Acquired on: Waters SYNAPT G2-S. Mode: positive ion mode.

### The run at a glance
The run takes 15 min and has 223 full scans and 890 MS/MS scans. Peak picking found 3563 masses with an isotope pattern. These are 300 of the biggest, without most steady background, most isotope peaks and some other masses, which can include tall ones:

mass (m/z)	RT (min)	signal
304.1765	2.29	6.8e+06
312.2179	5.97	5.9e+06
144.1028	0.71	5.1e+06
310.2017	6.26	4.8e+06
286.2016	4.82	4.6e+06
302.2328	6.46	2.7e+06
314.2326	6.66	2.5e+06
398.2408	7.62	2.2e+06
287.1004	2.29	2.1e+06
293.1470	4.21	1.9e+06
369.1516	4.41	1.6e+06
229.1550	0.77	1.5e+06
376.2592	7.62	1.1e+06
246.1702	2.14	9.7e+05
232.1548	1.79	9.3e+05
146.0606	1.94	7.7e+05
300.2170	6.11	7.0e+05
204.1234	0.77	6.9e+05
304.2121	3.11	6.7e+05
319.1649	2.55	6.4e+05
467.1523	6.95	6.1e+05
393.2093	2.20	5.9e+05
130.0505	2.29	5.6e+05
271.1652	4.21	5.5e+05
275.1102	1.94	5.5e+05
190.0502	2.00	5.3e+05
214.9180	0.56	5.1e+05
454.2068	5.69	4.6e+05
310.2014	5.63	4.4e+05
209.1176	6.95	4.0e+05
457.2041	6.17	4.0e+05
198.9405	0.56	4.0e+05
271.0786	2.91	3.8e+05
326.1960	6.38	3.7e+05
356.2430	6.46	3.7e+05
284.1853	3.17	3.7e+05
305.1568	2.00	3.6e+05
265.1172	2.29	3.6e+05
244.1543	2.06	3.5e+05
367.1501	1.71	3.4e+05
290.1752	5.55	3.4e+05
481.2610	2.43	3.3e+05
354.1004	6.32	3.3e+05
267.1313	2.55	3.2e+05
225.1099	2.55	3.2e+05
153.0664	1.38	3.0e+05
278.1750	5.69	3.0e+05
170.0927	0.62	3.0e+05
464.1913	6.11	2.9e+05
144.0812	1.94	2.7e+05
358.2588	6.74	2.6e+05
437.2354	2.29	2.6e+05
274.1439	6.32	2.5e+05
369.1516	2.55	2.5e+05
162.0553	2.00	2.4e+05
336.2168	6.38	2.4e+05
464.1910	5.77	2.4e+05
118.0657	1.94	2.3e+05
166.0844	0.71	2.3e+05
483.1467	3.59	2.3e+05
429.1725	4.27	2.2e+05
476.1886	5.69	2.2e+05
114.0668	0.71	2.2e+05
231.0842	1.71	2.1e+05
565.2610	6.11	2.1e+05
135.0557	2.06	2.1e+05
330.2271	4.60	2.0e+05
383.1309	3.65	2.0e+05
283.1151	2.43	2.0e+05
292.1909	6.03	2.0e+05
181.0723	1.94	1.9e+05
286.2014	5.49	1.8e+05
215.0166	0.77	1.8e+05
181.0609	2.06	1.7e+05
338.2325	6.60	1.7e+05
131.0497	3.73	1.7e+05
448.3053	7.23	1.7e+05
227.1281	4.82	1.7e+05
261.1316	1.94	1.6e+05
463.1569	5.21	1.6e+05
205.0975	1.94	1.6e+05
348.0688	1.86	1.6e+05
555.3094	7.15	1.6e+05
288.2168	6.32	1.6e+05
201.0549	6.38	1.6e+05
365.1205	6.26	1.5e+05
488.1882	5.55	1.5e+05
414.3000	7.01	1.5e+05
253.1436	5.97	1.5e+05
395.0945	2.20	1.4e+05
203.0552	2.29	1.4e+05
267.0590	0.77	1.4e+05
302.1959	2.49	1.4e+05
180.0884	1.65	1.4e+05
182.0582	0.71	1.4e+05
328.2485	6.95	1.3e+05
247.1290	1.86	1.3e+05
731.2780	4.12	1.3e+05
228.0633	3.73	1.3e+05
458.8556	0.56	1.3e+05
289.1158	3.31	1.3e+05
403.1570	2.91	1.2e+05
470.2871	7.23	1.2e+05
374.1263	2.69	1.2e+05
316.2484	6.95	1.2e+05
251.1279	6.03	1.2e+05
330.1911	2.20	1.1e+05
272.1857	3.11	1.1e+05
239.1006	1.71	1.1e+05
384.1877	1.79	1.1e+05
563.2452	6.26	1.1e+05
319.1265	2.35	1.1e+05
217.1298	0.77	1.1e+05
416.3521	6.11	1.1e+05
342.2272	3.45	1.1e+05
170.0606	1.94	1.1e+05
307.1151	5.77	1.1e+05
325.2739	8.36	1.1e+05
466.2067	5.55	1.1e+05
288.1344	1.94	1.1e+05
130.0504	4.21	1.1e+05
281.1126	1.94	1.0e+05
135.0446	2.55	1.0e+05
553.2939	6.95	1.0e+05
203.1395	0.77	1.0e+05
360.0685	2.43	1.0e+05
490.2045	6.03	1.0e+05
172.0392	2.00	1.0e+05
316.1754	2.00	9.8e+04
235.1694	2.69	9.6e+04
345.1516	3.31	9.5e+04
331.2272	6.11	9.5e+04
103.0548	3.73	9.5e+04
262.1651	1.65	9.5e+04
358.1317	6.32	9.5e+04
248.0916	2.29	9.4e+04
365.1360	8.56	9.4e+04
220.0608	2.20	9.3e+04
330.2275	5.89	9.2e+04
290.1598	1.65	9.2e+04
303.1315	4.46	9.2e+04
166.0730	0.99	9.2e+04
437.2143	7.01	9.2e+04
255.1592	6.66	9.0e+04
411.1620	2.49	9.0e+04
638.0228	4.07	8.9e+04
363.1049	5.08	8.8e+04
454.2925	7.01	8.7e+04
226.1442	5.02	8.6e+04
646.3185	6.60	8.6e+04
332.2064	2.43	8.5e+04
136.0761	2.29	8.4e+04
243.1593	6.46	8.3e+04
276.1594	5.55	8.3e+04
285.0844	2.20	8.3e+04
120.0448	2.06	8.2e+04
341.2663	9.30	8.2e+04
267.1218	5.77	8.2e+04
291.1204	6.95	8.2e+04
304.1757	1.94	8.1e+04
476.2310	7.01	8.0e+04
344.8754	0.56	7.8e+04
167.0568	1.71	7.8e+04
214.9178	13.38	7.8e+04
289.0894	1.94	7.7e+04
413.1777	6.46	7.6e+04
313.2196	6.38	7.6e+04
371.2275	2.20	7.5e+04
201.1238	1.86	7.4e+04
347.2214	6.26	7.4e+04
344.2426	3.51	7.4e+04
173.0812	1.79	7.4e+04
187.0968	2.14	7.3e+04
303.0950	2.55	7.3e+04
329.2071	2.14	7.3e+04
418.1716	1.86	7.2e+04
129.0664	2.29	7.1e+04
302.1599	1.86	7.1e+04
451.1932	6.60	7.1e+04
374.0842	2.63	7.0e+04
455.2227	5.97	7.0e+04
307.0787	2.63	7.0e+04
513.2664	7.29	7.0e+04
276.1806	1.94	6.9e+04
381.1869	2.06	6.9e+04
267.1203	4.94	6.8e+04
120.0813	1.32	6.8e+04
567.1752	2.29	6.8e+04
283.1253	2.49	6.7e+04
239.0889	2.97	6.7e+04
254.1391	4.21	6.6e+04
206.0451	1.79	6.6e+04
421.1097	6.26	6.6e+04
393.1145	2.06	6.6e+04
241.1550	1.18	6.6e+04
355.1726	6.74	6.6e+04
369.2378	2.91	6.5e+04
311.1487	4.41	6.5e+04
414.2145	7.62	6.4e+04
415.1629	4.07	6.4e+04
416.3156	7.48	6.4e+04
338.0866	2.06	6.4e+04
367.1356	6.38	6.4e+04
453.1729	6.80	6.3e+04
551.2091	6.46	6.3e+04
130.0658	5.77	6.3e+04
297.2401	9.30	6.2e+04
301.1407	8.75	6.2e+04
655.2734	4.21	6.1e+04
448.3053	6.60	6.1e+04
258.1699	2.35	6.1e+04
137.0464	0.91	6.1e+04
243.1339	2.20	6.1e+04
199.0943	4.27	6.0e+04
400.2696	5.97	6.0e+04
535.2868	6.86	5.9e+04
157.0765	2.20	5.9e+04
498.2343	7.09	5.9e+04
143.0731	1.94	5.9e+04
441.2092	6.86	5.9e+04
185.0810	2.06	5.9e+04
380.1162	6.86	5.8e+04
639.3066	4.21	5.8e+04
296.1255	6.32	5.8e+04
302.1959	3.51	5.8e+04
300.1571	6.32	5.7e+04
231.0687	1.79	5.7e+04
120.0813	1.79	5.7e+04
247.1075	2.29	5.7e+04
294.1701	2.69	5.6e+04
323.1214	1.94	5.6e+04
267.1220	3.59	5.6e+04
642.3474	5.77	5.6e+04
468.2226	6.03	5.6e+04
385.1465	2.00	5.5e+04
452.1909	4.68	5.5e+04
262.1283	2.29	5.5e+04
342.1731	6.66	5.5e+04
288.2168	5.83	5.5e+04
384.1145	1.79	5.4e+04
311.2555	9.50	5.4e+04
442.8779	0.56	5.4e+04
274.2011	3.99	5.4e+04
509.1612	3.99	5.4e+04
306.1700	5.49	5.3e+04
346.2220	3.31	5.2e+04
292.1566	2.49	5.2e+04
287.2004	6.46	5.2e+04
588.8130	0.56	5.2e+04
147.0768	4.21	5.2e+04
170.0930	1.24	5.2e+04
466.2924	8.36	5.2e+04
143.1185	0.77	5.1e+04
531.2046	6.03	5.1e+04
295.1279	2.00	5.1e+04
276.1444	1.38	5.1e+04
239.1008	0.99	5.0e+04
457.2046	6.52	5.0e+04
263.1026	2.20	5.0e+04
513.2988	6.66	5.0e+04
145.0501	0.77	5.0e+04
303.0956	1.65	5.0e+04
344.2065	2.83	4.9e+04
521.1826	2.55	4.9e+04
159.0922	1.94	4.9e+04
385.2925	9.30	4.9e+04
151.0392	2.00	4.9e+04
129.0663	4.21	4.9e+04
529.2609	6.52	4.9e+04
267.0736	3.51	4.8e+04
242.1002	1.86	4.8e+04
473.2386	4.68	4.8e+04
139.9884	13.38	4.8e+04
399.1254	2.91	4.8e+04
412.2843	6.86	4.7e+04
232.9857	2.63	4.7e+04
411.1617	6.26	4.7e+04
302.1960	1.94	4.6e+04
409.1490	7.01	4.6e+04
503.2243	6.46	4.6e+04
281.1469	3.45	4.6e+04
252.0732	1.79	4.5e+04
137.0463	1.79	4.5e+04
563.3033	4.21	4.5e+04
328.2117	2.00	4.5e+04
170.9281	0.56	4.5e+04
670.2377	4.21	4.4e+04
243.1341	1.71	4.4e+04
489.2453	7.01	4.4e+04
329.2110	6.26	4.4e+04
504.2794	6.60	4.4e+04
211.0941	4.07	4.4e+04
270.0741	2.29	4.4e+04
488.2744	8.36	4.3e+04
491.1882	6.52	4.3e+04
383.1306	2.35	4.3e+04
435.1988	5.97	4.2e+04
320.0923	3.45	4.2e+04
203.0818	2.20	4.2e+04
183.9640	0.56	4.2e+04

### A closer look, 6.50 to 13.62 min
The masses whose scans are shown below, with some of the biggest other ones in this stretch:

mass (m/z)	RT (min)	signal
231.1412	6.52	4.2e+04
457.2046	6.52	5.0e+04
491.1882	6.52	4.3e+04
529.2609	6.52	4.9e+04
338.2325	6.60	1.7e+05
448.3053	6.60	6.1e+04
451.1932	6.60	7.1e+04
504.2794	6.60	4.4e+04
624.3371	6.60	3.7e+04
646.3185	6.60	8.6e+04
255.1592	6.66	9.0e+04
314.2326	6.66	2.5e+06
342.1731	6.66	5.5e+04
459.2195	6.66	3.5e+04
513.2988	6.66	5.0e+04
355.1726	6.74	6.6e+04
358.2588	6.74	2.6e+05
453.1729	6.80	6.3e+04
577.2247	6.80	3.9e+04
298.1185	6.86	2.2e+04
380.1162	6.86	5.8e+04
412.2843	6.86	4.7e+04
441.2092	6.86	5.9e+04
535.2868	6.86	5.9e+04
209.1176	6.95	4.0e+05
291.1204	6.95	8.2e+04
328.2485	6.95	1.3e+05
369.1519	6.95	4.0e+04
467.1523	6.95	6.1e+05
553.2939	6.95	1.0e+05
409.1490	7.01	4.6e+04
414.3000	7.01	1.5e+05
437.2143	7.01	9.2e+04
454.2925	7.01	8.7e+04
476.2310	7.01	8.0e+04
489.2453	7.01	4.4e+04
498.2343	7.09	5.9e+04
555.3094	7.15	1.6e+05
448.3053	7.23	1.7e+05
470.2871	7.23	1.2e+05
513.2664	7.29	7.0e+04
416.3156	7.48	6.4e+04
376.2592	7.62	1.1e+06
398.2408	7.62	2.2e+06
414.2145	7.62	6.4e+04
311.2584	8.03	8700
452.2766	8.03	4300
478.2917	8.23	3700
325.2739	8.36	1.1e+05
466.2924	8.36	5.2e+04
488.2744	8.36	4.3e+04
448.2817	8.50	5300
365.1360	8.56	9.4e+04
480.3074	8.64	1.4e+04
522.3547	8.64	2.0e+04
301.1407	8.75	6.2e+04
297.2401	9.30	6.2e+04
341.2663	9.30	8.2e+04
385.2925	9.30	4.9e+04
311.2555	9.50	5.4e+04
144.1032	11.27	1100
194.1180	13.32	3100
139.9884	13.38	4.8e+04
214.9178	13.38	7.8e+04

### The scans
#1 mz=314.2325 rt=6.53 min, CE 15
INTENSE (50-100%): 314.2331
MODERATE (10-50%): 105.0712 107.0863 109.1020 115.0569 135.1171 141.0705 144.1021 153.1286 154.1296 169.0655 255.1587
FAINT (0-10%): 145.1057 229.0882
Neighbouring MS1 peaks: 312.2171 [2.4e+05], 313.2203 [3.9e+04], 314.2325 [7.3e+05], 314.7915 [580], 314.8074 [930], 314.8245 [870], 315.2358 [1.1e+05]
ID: Ion formula probably C17H32NO4+.
Annotated peaks: 105.0712 = C8H9+; 107.0863 = C8H11+; 109.1020 = C8H13+; 135.1171 = C10H15+; 141.0705 = C11H9+; 144.1021 = C7H14NO2+; 153.1286 = C10H17O+; 255.1587 = C14H23O4+ (C3H9N lost); 314.2331 = precursor

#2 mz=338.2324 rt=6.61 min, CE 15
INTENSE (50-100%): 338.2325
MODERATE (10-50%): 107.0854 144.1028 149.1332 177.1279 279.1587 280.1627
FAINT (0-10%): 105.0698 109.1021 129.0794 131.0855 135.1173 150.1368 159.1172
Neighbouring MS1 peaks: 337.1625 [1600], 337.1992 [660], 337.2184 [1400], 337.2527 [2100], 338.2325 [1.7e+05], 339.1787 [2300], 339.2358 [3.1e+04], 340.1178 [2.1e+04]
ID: Probably CAR 12:3, C19H31NO4, as [M+H]+.
Annotated peaks: 105.0698 = C8H9+; 107.0854 = C8H11+; 109.1021 = C8H13+; 131.0855 = C10H11+; 135.1173 = C10H15+; 144.1028 = C7H14NO2+; 149.1332 = C11H17+; 159.1172 = C12H15+; 177.1279 = C12H17O+; 279.1587 = C16H23O4+ (C3H9N lost); 338.2325 = precursor

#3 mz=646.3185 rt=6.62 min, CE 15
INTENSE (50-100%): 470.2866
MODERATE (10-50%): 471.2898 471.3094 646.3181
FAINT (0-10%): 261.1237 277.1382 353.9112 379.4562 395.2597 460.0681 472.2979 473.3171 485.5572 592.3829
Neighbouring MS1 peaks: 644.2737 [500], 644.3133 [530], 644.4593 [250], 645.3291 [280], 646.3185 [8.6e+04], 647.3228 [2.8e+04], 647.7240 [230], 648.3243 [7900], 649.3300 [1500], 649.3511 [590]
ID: Ion C32H49NNaO11+, likely [M+Na]+ of C32H49NO11; structure open. Another ion of the same compound would help confirm this.
Annotated peaks: 470.2866 = C26H41NNaO5+; 646.3181 = precursor

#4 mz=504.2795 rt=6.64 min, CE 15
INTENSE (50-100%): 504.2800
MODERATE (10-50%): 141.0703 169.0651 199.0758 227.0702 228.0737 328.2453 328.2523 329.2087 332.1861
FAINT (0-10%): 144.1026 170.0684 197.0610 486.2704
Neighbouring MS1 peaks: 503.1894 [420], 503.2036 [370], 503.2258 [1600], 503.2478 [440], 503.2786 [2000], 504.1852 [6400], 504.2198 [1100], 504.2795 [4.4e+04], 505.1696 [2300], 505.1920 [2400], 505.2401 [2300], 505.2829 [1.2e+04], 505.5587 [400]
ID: Neutral losses: H2O to 486.2704, C6H8O6 to 328.2453. Low-mass fragments fit 141.0703 C11H9+.

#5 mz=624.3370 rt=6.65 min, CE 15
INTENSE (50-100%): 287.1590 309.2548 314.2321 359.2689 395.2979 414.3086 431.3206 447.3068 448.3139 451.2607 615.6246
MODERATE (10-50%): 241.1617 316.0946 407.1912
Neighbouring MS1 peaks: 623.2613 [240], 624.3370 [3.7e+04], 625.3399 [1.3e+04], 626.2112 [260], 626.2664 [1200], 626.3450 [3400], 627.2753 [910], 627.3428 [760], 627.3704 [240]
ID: Comes out with scan 3, and the two masses fit one molecule, C32H49NO11, as [M+Na]+ there and [M+H]+ here. That would make the ion C32H50NO11+.

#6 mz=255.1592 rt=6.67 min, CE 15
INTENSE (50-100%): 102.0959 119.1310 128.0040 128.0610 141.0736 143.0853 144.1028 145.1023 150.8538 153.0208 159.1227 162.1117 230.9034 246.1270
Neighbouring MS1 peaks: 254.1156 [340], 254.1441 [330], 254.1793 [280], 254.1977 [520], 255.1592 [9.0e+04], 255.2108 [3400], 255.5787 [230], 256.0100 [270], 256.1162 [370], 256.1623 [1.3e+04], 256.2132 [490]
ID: Comes out with scan 1, whose fragments include this mass, so it may be a piece formed before the scan. Without that clue: The ion is C14H23O4+. May be an in-source fragment. Some main peaks are unassigned, so the spectrum may be mixed.

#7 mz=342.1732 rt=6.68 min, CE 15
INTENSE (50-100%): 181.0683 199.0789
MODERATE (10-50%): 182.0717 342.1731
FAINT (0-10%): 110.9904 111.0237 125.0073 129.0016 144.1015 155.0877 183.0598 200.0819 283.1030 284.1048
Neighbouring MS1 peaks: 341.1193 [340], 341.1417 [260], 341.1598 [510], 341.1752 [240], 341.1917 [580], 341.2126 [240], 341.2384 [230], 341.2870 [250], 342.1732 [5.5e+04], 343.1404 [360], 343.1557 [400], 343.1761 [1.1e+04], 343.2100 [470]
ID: Ion formula probably C17H28NO4S+.
Annotated peaks: 129.0016 = C5H5O2S+; 144.1015 = C7H14NO2+; 155.0877 = C9H15S+; 181.0683 = C10H13OS+; 199.0789 = C10H15O2S+; 342.1731 = precursor

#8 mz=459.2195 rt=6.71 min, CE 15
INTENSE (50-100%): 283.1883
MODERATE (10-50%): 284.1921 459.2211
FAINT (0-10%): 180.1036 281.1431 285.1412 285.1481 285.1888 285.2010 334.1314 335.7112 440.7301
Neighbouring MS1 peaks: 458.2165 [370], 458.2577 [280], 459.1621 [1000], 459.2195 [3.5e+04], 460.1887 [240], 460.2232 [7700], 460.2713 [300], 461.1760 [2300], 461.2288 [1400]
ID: Ion C20H36NaO10+, likely [M+Na]+ of C20H36O10; structure open.
Annotated peaks: 283.1883 = C14H28NaO4+; 459.2211 = precursor

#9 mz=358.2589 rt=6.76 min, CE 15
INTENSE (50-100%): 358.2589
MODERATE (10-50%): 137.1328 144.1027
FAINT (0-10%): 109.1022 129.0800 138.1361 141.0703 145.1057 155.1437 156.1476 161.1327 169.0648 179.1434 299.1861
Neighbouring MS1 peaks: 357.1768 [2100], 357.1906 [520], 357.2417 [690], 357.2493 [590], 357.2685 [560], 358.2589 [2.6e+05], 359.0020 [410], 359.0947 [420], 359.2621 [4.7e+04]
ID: Ion C19H36NO5+, likely [M+H]+ of C19H35NO5; structure open.
Annotated peaks: 109.1022 = C8H13+; 137.1328 = C10H17+; 141.0703 = C11H9+; 144.1027 = C7H14NO2+; 155.1437 = C10H19O+; 161.1327 = C12H17+; 169.0648 = C12H9O+; 179.1434 = C12H19O+; 299.1861 = C16H27O5+ (C3H9N lost); 358.2589 = precursor

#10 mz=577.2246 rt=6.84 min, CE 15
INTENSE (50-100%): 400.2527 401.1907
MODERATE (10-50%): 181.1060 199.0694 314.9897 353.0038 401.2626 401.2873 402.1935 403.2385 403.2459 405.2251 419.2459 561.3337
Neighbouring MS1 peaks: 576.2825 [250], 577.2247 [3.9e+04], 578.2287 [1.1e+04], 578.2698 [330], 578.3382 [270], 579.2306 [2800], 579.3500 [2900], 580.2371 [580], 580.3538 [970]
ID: Ion formula probably C27H38NaO12+. A better scan would help confirm this.

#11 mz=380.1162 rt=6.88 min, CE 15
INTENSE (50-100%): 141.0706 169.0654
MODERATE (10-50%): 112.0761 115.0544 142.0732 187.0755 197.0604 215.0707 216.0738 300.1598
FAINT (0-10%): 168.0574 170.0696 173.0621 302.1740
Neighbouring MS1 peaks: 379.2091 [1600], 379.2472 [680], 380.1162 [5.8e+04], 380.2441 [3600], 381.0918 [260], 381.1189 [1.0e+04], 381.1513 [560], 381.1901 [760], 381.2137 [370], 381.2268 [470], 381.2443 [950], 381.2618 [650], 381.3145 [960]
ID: Ion C18H22NO6S+, likely [M+H]+ of C18H21NO6S; structure open.
Annotated peaks: 112.0761 = C6H10NO+; 115.0544 = C9H7+; 141.0706 = C11H9+; 169.0654 = C12H9O+; 173.0621 = C8H13O2S+; 187.0755 = C12H11O2+; 197.0604 = C13H9O2+; 215.0707 = C13H11O3+; 300.1598 = C18H22NO3+ (SO3 lost)

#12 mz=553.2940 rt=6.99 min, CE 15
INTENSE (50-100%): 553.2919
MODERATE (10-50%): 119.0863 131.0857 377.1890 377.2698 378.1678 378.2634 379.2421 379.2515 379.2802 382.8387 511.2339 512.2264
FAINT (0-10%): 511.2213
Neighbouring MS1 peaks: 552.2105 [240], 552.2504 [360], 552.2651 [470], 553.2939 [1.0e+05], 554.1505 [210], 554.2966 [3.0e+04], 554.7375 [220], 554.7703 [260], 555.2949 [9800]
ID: Low-mass fragments fit 131.0857 C10H11+, 119.0863 C9H11+.

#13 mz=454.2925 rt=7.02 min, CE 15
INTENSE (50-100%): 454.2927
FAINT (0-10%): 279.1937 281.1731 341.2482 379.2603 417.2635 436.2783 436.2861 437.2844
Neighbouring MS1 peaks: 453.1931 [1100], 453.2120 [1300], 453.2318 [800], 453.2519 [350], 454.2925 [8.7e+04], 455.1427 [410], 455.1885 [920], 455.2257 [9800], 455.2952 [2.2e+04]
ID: The ion is C26H41NNaO4+. Another ion of the same compound would help confirm this.
Annotated peaks: 379.2603 = C24H36NaO2+ (C2H5NO2 lost); 436.2861 = C26H39NNaO3+ (H2O lost); 454.2927 = precursor

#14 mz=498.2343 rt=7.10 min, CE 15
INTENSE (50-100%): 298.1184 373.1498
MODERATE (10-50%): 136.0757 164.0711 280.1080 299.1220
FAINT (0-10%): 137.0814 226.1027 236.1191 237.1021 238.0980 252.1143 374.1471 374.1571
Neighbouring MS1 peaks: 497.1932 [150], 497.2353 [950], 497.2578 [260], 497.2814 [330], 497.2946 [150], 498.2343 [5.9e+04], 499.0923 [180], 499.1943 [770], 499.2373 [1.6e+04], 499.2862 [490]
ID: Ion formula probably C25H32N5O6+.
Annotated peaks: 136.0757 = C8H10NO+; 164.0711 = C9H10NO2+; 236.1191 = C15H14N3+; 237.1021 = C15H13N2O+; 238.0980 = C14H12N3O+; 252.1143 = C15H14N3O+; 280.1080 = C16H14N3O2+; 298.1184 = C16H16N3O3+; 373.1498 = C18H21N4O5+; 374.1571 = C20H24NO6+

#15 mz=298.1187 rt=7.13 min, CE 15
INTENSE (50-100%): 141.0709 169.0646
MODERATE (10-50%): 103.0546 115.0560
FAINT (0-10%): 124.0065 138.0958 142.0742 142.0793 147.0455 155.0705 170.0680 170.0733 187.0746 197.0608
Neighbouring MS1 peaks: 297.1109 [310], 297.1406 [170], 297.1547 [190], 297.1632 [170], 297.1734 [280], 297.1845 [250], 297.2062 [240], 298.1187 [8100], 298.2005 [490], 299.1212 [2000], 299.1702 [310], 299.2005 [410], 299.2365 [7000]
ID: Low-mass fragments fit 141.0709 C11H9+, 103.0546 C8H7+.

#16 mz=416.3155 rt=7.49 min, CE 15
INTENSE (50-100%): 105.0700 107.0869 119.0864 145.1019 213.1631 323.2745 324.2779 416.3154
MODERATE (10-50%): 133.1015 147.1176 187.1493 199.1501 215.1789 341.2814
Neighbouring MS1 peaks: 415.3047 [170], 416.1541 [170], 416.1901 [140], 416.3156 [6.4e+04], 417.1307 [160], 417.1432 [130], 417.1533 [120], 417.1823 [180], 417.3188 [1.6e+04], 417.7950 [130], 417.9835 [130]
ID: The ion is C26H42NO3+.
Annotated peaks: 105.0700 = C8H9+; 107.0869 = C8H11+; 119.0864 = C9H11+; 133.1015 = C10H13+; 145.1019 = C11H13+; 147.1176 = C11H15+; 187.1493 = C14H19+; 199.1501 = C15H19+; 213.1631 = C16H21+; 215.1789 = C16H23+; 323.2745 = C24H35+ (C2H7NO3 lost); 341.2814 = C24H37O+ (C2H5NO2 lost); 416.3154 = precursor

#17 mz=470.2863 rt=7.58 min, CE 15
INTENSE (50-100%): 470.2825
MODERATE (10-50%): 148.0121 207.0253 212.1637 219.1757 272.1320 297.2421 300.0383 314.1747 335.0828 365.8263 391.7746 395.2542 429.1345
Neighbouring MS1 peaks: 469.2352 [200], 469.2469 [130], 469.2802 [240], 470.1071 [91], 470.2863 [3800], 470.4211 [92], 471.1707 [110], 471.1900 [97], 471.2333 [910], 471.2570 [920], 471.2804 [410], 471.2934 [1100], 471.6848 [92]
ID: Neutral losses: C2H5NO2 to 395.2542.

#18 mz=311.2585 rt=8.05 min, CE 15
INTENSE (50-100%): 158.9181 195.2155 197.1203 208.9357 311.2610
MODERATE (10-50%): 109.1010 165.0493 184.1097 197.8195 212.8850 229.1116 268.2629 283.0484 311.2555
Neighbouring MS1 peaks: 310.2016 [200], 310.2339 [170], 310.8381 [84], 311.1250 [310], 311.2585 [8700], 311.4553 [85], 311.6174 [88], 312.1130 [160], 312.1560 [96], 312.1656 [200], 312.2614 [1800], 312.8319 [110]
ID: Ion formula probably C19H35O3+. This spectrum alone may not be enough to confirm it. Some main peaks are unassigned, so the spectrum may be mixed.

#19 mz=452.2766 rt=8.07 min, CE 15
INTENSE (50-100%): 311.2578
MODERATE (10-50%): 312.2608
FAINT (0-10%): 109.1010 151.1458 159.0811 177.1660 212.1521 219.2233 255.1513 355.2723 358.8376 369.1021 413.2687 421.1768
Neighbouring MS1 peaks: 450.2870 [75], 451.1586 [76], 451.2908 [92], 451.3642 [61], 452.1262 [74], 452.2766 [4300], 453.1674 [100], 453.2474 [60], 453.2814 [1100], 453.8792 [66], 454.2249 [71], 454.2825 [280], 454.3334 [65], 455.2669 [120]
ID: [M+H]+ of LPE 16:1, C21H42NO7P (rule-based lipid annotation).
Annotated peaks: 109.1010 = C8H13+; 159.0811 = C11H11O+; 311.2578 = C19H35O3+; 413.2687 = C19H42O7P+ (C2HN lost)

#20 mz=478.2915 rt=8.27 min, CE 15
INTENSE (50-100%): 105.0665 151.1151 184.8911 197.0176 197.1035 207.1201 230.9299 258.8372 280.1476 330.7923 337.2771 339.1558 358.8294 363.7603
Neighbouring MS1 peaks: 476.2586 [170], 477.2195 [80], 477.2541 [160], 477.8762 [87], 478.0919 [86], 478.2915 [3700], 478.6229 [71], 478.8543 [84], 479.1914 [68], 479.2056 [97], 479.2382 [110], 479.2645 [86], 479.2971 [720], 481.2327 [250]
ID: lysophosphatidylethanolamine; LPE 18:2; C23H44NO7P; [M+H]+.
Annotated peaks: 339.1558 = C14H28O7P+

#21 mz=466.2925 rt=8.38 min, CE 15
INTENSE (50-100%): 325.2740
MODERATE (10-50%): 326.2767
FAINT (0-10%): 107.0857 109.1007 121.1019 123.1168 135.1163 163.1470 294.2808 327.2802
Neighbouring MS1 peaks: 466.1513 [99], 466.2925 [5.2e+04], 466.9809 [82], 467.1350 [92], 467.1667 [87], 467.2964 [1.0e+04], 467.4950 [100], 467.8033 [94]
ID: Lipid: LPE 17:1 (C22H44NO7P, [M+H]+).
Annotated peaks: 325.2740 = C20H37O3+

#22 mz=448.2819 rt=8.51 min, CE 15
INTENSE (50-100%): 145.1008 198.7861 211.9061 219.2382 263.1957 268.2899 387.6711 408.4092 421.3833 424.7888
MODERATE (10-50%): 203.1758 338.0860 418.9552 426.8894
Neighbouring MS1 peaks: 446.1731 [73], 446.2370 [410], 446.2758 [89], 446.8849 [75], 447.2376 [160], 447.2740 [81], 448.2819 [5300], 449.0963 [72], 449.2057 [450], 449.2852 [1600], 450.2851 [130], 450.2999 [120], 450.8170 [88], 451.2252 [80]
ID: Ion formula probably C22H43NO6P+. Another ion of the same compound would help confirm this. Some main peaks are unassigned, so the spectrum may be mixed.

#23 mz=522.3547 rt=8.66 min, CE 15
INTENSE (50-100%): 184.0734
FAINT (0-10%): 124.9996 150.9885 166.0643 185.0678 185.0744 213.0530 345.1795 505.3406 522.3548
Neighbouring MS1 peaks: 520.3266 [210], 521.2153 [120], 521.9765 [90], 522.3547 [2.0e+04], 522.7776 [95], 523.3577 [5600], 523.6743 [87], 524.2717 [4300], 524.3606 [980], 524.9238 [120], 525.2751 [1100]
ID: The ion is C26H53NO7P+. Likely class: Glycerophospholipids.
Annotated peaks: 124.9996 = C2H6O4P+; 184.0734 = C5H15NO4P+; 522.3548 = precursor

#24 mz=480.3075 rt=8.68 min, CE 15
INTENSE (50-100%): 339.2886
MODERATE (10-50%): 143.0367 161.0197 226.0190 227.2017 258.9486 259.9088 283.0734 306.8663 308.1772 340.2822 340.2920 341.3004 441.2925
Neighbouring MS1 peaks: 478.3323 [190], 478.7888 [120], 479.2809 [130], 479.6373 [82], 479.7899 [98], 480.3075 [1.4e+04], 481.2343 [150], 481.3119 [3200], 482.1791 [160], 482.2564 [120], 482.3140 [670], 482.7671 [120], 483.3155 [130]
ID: [M+H]+ of LPE 18:1, C23H46NO7P (rule-based lipid annotation).
Annotated peaks: 161.0197 = C2H10O6P+; 227.2017 = C14H27O2+; 339.2886 = C21H39O3+; 340.2822 = C20H38NO3+

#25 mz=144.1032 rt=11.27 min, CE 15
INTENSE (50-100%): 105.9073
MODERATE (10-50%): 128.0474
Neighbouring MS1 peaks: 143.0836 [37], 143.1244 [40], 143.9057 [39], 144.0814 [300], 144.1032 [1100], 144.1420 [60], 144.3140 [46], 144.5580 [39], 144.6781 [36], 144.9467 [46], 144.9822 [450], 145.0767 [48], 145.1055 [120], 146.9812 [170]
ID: Ion formula probably C7H14NO2+. A better scan would help confirm this.

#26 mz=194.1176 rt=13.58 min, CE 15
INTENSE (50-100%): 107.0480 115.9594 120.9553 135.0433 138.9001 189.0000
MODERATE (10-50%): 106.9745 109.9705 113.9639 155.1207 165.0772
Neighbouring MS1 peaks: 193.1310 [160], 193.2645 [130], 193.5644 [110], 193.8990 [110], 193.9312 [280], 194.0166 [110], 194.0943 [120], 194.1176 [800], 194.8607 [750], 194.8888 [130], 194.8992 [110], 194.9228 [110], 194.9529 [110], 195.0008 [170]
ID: Ion formula probably C11H16NO2+. Some main peaks are unassigned, so the spectrum may be mixed. The spectrum may be mixed.

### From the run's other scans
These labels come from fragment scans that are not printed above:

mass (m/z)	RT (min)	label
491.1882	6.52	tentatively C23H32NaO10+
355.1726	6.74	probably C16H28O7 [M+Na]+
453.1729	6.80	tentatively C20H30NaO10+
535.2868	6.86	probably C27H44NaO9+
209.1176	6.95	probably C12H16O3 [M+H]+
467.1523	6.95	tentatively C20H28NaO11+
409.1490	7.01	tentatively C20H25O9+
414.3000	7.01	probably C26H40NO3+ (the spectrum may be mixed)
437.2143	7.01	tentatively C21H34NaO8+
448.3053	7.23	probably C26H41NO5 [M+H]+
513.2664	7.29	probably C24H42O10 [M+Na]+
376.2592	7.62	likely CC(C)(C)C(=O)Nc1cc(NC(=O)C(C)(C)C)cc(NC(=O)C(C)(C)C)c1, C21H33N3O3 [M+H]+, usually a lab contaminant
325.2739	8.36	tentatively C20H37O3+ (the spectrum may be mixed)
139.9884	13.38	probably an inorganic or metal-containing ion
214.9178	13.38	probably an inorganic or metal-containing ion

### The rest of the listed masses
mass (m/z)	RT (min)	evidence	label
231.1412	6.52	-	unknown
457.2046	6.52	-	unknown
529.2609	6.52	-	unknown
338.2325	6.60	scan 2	likely CAR 12:3, C19H31NO4 [M+H]+
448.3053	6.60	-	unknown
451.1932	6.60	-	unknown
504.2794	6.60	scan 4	unknown
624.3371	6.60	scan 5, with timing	probably [M+H]+ of the molecule that gives 646.3185 (C32H49NO11)
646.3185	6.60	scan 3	probably C32H49NO11 [M+Na]+
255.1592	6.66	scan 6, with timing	C14H23O4+, probably an in-source fragment of the molecule that gives 314.2326 (tentatively C17H32NO4+)
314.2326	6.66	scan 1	tentatively C17H32NO4+
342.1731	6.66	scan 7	tentatively C17H28NO4S+
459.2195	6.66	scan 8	probably C20H36O10 [M+Na]+
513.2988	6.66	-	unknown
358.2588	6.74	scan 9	probably C19H35NO5 [M+H]+
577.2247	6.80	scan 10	tentatively C27H38NaO12+
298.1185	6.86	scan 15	unknown
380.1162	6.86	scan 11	probably C18H21NO6S [M+H]+
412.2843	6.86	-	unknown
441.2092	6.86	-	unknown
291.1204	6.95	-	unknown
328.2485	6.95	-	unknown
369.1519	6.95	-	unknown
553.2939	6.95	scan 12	unknown
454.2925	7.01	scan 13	probably C26H41NNaO4+
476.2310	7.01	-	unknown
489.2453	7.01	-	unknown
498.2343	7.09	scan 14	tentatively C25H32N5O6+
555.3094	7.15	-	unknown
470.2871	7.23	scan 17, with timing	probably [M+Na]+ of the molecule that gives 448.3053 (C26H41NO5)
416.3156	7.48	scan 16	C26H42NO3+
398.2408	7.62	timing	probably [M+Na]+ of the molecule that gives 376.2592 (C21H33N3O3), usually a lab contaminant
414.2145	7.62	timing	probably [M+K]+ of the molecule that gives 376.2592 (C21H33N3O3), usually a lab contaminant
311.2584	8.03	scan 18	tentatively C19H35O3+ (the spectrum may be mixed)
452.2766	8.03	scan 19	LPE 16:1, C21H42NO7P [M+H]+
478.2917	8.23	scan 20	LPE 18:2, C23H44NO7P [M+H]+
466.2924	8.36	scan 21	LPE 17:1, C22H44NO7P [M+H]+
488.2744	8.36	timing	probably [M+Na]+ of the molecule that gives 466.2924 (LPE 17:1)
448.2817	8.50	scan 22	tentatively C22H43NO6P+ (the spectrum may be mixed)
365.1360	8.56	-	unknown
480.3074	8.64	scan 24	LPE 18:1, C23H46NO7P [M+H]+
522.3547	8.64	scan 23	C26H53NO7P+
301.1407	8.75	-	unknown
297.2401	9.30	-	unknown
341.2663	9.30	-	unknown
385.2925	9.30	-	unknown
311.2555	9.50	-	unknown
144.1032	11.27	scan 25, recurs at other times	tentatively C7H14NO2+ (perhaps background, or a peak's tail)
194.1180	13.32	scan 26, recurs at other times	tentatively C11H16NO2+ (the spectrum may be mixed) (perhaps background, or a peak's tail)

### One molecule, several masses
- At 6.60 min, 2 masses probably come from one molecule, C32H49NO11: 646.3185 [M+Na]+ and 624.3371 [M+H]+.
- At 7.23 min, 2 masses probably come from one molecule, C26H41NO5: 448.3053 [M+H]+ and 470.2871 [M+Na]+.
- At 7.62 min, 3 masses probably come from one molecule, likely CC(C)(C)C(=O)Nc1cc(NC(=O)C(C)(C)C)cc(NC(=O)C(C)(C)C)c1 (C21H33N3O3), usually a lab contaminant: 376.2592 [M+H]+, 398.2408 [M+Na]+ and 414.2145 [M+K]+.
- At 8.36 min, 2 masses probably come from one molecule, LPE 17:1 (C22H44NO7P): 466.2924 [M+H]+ and 488.2744 [M+Na]+.